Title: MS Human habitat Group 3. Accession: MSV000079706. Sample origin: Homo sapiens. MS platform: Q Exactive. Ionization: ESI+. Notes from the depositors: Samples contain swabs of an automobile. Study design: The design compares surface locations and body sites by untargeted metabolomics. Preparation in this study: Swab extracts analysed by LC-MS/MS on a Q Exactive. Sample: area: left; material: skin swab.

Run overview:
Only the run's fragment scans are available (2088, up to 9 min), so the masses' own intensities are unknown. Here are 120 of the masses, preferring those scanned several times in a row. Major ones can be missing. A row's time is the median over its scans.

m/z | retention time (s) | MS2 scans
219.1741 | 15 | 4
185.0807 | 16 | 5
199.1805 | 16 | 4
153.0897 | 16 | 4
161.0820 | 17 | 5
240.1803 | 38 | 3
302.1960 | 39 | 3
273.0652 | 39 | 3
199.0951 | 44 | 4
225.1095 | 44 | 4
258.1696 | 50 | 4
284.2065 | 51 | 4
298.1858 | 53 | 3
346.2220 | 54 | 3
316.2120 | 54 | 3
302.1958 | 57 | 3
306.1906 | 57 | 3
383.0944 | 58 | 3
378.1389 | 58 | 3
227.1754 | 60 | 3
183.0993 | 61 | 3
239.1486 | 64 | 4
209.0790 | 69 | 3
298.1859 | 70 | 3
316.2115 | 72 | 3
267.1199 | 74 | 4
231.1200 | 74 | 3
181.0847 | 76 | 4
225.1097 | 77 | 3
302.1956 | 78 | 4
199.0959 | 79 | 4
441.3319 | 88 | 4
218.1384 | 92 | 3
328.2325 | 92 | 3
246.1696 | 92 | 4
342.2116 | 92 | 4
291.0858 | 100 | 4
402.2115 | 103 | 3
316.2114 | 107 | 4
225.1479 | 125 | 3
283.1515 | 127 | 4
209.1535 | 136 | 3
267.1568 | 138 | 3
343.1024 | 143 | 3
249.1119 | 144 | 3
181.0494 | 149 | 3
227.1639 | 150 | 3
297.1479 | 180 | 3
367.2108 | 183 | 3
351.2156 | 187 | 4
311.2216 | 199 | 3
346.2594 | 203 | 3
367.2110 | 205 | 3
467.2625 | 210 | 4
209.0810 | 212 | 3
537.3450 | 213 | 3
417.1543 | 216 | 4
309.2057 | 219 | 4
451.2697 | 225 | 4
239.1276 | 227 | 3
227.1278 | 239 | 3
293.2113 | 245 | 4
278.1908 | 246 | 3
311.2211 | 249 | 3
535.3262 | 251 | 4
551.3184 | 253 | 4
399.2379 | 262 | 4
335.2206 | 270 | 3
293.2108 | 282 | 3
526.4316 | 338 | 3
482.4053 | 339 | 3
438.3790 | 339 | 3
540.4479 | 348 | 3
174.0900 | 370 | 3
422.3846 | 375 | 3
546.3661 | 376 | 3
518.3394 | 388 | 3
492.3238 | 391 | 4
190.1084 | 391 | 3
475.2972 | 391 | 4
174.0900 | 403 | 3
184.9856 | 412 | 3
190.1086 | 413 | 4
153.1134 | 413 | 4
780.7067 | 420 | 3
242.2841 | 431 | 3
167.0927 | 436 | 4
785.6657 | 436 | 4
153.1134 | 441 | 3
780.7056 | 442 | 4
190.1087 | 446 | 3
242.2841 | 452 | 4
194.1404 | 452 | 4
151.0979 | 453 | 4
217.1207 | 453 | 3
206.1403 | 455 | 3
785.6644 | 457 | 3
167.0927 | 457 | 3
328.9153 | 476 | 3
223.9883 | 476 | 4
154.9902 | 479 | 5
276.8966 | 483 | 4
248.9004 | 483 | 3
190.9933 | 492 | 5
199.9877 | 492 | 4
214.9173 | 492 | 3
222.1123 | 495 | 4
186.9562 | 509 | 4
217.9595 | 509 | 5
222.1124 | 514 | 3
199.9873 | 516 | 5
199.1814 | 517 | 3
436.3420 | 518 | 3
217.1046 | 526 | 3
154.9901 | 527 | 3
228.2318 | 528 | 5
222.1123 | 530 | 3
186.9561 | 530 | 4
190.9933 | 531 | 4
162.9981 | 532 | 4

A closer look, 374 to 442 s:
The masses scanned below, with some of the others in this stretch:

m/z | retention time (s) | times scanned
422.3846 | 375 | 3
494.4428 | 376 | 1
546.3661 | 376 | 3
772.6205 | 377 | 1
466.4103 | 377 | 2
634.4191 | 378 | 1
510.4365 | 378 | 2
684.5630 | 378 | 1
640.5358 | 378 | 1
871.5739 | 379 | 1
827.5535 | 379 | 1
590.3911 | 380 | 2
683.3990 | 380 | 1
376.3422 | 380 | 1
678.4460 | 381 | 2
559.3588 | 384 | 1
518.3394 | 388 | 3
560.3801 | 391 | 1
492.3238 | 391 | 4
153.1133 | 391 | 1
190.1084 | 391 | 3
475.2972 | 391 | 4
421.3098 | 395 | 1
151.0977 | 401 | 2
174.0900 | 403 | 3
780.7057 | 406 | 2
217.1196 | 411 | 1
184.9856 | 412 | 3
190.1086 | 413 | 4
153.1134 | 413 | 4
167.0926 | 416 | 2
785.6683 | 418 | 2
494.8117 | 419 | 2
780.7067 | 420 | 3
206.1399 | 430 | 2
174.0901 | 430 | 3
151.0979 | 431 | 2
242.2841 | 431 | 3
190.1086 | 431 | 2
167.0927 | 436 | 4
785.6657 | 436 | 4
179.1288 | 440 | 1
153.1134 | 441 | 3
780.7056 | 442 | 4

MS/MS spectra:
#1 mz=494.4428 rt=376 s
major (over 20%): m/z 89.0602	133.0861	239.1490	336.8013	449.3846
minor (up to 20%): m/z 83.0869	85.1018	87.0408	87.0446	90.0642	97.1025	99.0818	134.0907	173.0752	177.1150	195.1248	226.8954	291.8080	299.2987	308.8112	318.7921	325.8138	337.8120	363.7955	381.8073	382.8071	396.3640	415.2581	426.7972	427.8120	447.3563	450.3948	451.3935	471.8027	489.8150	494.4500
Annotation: Mass differences fit C2H7N to 449.3846. Low-mass fragments fit 89.0602 C4H9O2+, 87.0446 C4H7O2+, 85.1018 C6H13+. Commonly read as 89.0602 (polyethylene glycol unit), though other structures fit.

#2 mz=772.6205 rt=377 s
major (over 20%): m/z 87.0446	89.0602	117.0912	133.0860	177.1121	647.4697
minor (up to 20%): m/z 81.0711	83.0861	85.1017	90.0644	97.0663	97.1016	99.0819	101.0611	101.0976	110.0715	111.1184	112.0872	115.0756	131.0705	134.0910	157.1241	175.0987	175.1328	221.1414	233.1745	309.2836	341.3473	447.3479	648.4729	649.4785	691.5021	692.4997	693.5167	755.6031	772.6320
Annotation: Low-mass fragments fit 117.0912 C6H13O2+, 115.0756 C6H11O2+, 112.0872 C5H10N3+, 97.1016 C7H13+, 89.0602 C4H9O2+, 87.0446 C4H7O2+, 85.1017 C6H13+, 83.0861 C6H11+. Commonly read as 89.0602 (polyethylene glycol unit), though other structures fit.

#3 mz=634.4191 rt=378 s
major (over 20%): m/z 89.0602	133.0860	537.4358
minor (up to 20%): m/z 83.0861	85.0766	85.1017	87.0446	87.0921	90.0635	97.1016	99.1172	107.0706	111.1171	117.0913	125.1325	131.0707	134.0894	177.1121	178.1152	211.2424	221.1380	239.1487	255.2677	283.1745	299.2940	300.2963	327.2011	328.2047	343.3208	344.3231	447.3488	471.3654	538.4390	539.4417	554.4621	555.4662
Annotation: Likely formula C29H60O11S ([M+NH4]+, ion C29H64NO11S+). Confidence 0.87.
Annotated peaks:
  83.0861 C6H11+
  85.1017 C6H13+
  87.0446 C4H7O2+
  89.0602 C4H9O2+
  97.1016 C7H13+
  117.0913 C6H13O2+
  177.1121 C8H17O4+
  299.2940 C19H39O2+
  327.2011 C14H31O8+
  343.3208 C21H43O3+
  537.4358 C29H61O8+ (loss of H3NO3S)
Candidates for C29H60O11S [M+NH4]+, with the chance of each:
  CCCCCCCCCCCCCCCOCCOCCOCCOCCOCCOCCOCCOS(=O)(=O)O (in silico), p=0.15
  not listed, p=0.85

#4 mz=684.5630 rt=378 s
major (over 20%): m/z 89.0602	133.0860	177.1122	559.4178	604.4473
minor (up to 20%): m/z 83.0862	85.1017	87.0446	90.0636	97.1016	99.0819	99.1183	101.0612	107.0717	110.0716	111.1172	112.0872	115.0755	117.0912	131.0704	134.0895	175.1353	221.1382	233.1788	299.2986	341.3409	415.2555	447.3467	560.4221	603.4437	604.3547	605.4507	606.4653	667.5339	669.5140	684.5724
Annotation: Likely formula C36H74O10 ([M+NH4]+, ion C36H78NO10+). Confidence 0.79.
Annotated peaks:
  85.1017 C6H13+
  87.0446 C4H7O2+
  97.1016 C7H13+
  111.1172 C8H15+
  115.0755 C6H11O2+
  117.0912 C6H13O2+
Candidates for C36H74O10 [M+NH4]+, with the chance of each:
  CCCCCCCCCCCCCCCCCCOCCOCCOCCOCCOCCOCCOCCOCCOCCO, p=0.44
  not listed, p=0.56

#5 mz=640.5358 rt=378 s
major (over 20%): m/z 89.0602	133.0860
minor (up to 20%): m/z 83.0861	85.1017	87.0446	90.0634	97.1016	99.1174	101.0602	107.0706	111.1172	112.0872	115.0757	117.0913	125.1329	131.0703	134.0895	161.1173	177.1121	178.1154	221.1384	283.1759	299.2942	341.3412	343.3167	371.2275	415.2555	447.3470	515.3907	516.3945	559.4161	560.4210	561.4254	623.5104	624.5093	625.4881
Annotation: [M+NH4]+ of C34H70O9; a weak lead is CCCCCCCCCCCCCCCCCCOCCOCCOCCOCCOCCOCCOCCOCCO or something close to it. Confidence 0.61. Class: Organooxygen compounds.
Annotated peaks:
  83.0861 C6H11+
  85.1017 C6H13+
  87.0446 C4H7O2+
  97.1016 C7H13+
  111.1172 C8H15+
  117.0913 C6H13O2+
  623.5104 C34H71O9+ (loss of NH3)

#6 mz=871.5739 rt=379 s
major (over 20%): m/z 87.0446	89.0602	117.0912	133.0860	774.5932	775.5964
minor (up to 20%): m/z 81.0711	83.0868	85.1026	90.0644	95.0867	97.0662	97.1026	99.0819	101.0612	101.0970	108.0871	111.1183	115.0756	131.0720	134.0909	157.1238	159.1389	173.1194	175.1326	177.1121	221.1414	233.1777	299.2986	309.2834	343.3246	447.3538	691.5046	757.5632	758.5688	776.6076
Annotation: Low-mass fragments fit 117.0912 C6H13O2+, 115.0756 C6H11O2+, 89.0602 C4H9O2+, 87.0446 C4H7O2+. Commonly read as 89.0602 (polyethylene glycol unit), though other structures fit.

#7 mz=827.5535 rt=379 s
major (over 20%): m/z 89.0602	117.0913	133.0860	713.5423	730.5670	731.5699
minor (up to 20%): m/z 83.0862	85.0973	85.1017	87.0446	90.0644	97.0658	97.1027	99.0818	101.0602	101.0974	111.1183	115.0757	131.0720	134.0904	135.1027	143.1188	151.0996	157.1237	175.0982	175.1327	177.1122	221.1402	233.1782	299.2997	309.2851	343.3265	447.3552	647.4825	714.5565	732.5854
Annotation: Low-mass fragments fit 117.0913 C6H13O2+, 115.0757 C6H11O2+, 101.0602 C5H9O2+, 89.0602 C4H9O2+, 87.0446 C4H7O2+, 85.1017 C6H13+, 83.0862 C6H11+. Commonly read as 89.0602 (polyethylene glycol unit), though other structures fit.

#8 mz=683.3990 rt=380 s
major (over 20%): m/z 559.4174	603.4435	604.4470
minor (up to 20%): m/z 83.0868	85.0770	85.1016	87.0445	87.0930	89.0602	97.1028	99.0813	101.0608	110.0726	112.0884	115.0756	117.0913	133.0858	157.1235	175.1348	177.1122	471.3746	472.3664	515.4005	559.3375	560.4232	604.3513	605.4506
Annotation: Likely formula C31H64O12S ([M+Na]+, ion C31H64NaO12S+). Confidence 0.80.
Annotated peaks:
  87.0445 C4H7O2+
  89.0602 C4H9O2+
  117.0913 C6H13O2+
  559.4174 C29H60NaO8+
  603.4435 C31H64NaO9+ (loss of SO3)
Candidates for C31H64O12S [M+Na]+, with the chance of each:
  CCCCCCCCCCCCCCCOCCOCCOCCOCCOCCOCCOCCOCCOS(=O)(=O)O (in silico), p=0.21
  not listed, p=0.79

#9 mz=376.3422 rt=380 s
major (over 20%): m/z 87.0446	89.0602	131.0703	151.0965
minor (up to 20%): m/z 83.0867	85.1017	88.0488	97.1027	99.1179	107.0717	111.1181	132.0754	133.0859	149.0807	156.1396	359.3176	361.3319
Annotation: Likely formula C21H42O4 ([M+NH4]+, ion C21H46NO4+). Confidence 0.83.
Annotated peaks:
  85.1017 C6H13+
  87.0446 C4H7O2+
  131.0703 C6H11O3+
  149.0807 C6H13O4+
  151.0965 C6H15O4+
Candidates for C21H42O4 [M+NH4]+, with the chance of each:
  2-(2-pentadecoxyethoxy)ethyl acetate, CCCCCCCCCCCCCCCOCCOCCOC(C)=O, p=0.34
  not listed, p=0.66

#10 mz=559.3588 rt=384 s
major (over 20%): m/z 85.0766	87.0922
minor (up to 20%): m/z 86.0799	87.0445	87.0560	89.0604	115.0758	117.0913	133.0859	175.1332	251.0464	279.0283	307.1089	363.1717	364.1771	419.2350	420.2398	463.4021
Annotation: Ranked ion formulas (unconfirmed): C28H51N2O9+, score 0.44. Low-mass fragments fit 87.0922 C4H11N2+, 85.0766 C4H9N2+.

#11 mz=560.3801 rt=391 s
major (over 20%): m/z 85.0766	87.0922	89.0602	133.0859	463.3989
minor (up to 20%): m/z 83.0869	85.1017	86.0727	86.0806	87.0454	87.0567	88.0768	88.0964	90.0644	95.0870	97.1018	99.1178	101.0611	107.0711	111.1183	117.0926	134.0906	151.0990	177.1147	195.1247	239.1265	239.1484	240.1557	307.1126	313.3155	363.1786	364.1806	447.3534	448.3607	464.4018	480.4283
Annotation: Ion formula probably C26H58NO9S+. Confidence 0.88. Class: Organic sulfuric acids and derivatives.
Annotated peaks:
  85.1017 C6H13+
  89.0602 C4H9O2+
  97.1018 C7H13+
  239.1484 C10H23O6+
  463.3989 C26H55O6+ (loss of H3NO3S)

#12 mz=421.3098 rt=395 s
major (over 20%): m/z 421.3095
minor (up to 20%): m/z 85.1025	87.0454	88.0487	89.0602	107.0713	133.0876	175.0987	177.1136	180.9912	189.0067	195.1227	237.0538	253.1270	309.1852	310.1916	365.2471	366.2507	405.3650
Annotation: Mass differences fit C4H8 to 365.2471. Low-mass fragments fit 89.0602 C4H9O2+. Commonly read as 89.0602 (polyethylene glycol unit), though other structures fit.

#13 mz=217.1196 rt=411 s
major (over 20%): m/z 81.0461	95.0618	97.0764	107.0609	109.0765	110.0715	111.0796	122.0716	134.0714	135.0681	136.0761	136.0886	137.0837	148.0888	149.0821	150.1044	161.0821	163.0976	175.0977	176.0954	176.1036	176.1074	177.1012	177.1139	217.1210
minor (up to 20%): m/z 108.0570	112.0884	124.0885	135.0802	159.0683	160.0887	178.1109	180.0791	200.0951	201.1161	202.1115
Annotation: Ion formula probably C10H13N6+. A better scan would help confirm this.

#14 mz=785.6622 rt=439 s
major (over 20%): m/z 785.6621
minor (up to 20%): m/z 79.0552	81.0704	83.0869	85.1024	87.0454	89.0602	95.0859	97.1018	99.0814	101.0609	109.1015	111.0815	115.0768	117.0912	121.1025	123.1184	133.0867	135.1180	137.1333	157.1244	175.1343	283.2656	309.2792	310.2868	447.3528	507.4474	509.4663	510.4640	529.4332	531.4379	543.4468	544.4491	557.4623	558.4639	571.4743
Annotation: Ion formula probably C48H90NaO6+. Confidence 0.59.
Annotated peaks:
  79.0552 C6H7+
  81.0704 C6H9+
  95.0859 C7H11+
  97.1018 C7H13+
  99.0814 C6H11O+
  109.1015 C8H13+
  111.0815 C7H11O+
  117.0912 C6H13O2+
  137.1333 C10H17+
  309.2792 C20H37O2+
  531.4379 C32H60NaO4+
  785.6621 precursor

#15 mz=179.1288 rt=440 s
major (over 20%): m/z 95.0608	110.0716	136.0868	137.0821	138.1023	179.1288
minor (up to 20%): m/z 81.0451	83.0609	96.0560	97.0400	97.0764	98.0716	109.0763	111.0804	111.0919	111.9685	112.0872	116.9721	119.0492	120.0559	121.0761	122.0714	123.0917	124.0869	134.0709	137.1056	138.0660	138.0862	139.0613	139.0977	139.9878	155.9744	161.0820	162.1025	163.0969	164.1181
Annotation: Composition C9H15N4+; not identified further. A better scan would help confirm this. Confidence 0.97.
Annotated peaks:
  81.0451 C4H5N2+ (loss of C5H10N2)
  83.0609 C4H7N2+ (loss of C5H8N2)
  95.0608 C5H7N2+ (loss of C4H8N2)
  96.0560 C4H6N3+ (loss of C5H9N)
  97.0764 C5H9N2+ (loss of C4H6N2)
  98.0716 C4H8N3+ (loss of C5H7N)
  109.0763 C6H9N2+ (loss of C3H6N2)
  110.0716 C5H8N3+ (loss of C4H7N)
  111.0919 C6H11N2+ (loss of C3H4N2)
  112.0872 C5H10N3+ (loss of C4H5N)
  120.0559 C6H6N3+ (loss of C3H9N)
  121.0761 C7H9N2+ (loss of C2H6N2)
  122.0714 C6H8N3+ (loss of C3H7N)
  123.0917 C7H11N2+ (loss of C2H4N2)
  124.0869 C6H10N3+ (loss of C3H5N)
  134.0709 C7H8N3+ (loss of C2H7N)
  136.0868 C7H10N3+ (loss of C2H5N)
  137.0821 C6H9N4+ (loss of C3H6)
  138.1023 C7H12N3+ (loss of C2H3N)
  139.0977 C6H11N4+ (loss of C3H4)
  162.1025 C9H12N3+ (loss of NH3)
  179.1288 precursor

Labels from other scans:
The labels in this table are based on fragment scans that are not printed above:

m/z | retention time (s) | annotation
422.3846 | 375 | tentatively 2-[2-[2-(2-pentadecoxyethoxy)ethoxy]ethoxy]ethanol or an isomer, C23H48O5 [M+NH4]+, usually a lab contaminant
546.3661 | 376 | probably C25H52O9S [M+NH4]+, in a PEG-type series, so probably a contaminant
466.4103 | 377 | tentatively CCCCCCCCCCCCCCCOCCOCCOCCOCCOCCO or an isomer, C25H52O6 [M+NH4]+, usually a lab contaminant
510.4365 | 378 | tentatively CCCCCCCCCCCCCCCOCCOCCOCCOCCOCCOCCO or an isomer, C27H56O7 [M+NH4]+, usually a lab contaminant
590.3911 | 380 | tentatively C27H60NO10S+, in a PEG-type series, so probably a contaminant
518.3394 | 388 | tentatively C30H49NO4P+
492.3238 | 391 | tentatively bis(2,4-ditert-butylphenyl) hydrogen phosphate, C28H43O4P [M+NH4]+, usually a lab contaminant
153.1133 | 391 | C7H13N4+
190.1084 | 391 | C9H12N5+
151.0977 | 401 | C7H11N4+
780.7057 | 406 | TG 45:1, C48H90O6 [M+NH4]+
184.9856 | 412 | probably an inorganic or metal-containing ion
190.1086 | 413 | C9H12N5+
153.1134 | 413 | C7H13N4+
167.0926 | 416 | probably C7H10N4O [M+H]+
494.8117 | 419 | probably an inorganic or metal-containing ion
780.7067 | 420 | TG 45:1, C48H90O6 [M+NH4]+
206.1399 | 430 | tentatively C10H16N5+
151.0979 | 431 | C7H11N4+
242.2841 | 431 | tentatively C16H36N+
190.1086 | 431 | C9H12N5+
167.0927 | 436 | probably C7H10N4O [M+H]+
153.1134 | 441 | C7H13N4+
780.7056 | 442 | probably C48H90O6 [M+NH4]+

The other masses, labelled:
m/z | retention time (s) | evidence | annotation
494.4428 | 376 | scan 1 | not assigned
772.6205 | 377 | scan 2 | not assigned
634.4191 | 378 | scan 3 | probably C29H60O11S [M+NH4]+, in a PEG-type series, so probably a contaminant
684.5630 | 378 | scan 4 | probably C36H74O10 [M+NH4]+
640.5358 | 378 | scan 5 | tentatively CCCCCCCCCCCCCCCCCCOCCOCCOCCOCCOCCOCCOCCOCCO or an isomer, C34H70O9 [M+NH4]+, usually a lab contaminant
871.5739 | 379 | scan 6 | not assigned
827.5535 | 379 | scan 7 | not assigned
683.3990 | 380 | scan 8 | probably C31H64O12S [M+Na]+
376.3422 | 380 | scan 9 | probably C21H42O4 [M+NH4]+
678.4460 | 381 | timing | probably [M+NH4]+ of the molecule that gives 683.3990 (C31H64O12S)
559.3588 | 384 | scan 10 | not assigned
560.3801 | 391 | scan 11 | tentatively C26H58NO9S+
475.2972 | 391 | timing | probably [M+H]+ of the molecule that gives 492.3238 (C28H43O4P), usually a lab contaminant
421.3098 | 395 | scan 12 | not assigned
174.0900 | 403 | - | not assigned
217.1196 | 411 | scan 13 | tentatively C10H13N6+
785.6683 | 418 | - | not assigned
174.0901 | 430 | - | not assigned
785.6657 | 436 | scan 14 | tentatively C48H90NaO6+
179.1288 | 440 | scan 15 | probably C9H15N4+

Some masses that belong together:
- At 380 s, 2 masses probably come from one molecule, C31H64O12S: 683.3990 [M+Na]+ and 678.4460 [M+NH4]+.
- At 391 s, 2 masses probably come from one molecule, tentatively bis(2,4-ditert-butylphenyl) hydrogen phosphate (C28H43O4P), usually a lab contaminant: 492.3238 [M+NH4]+ and 475.2972 [M+H]+.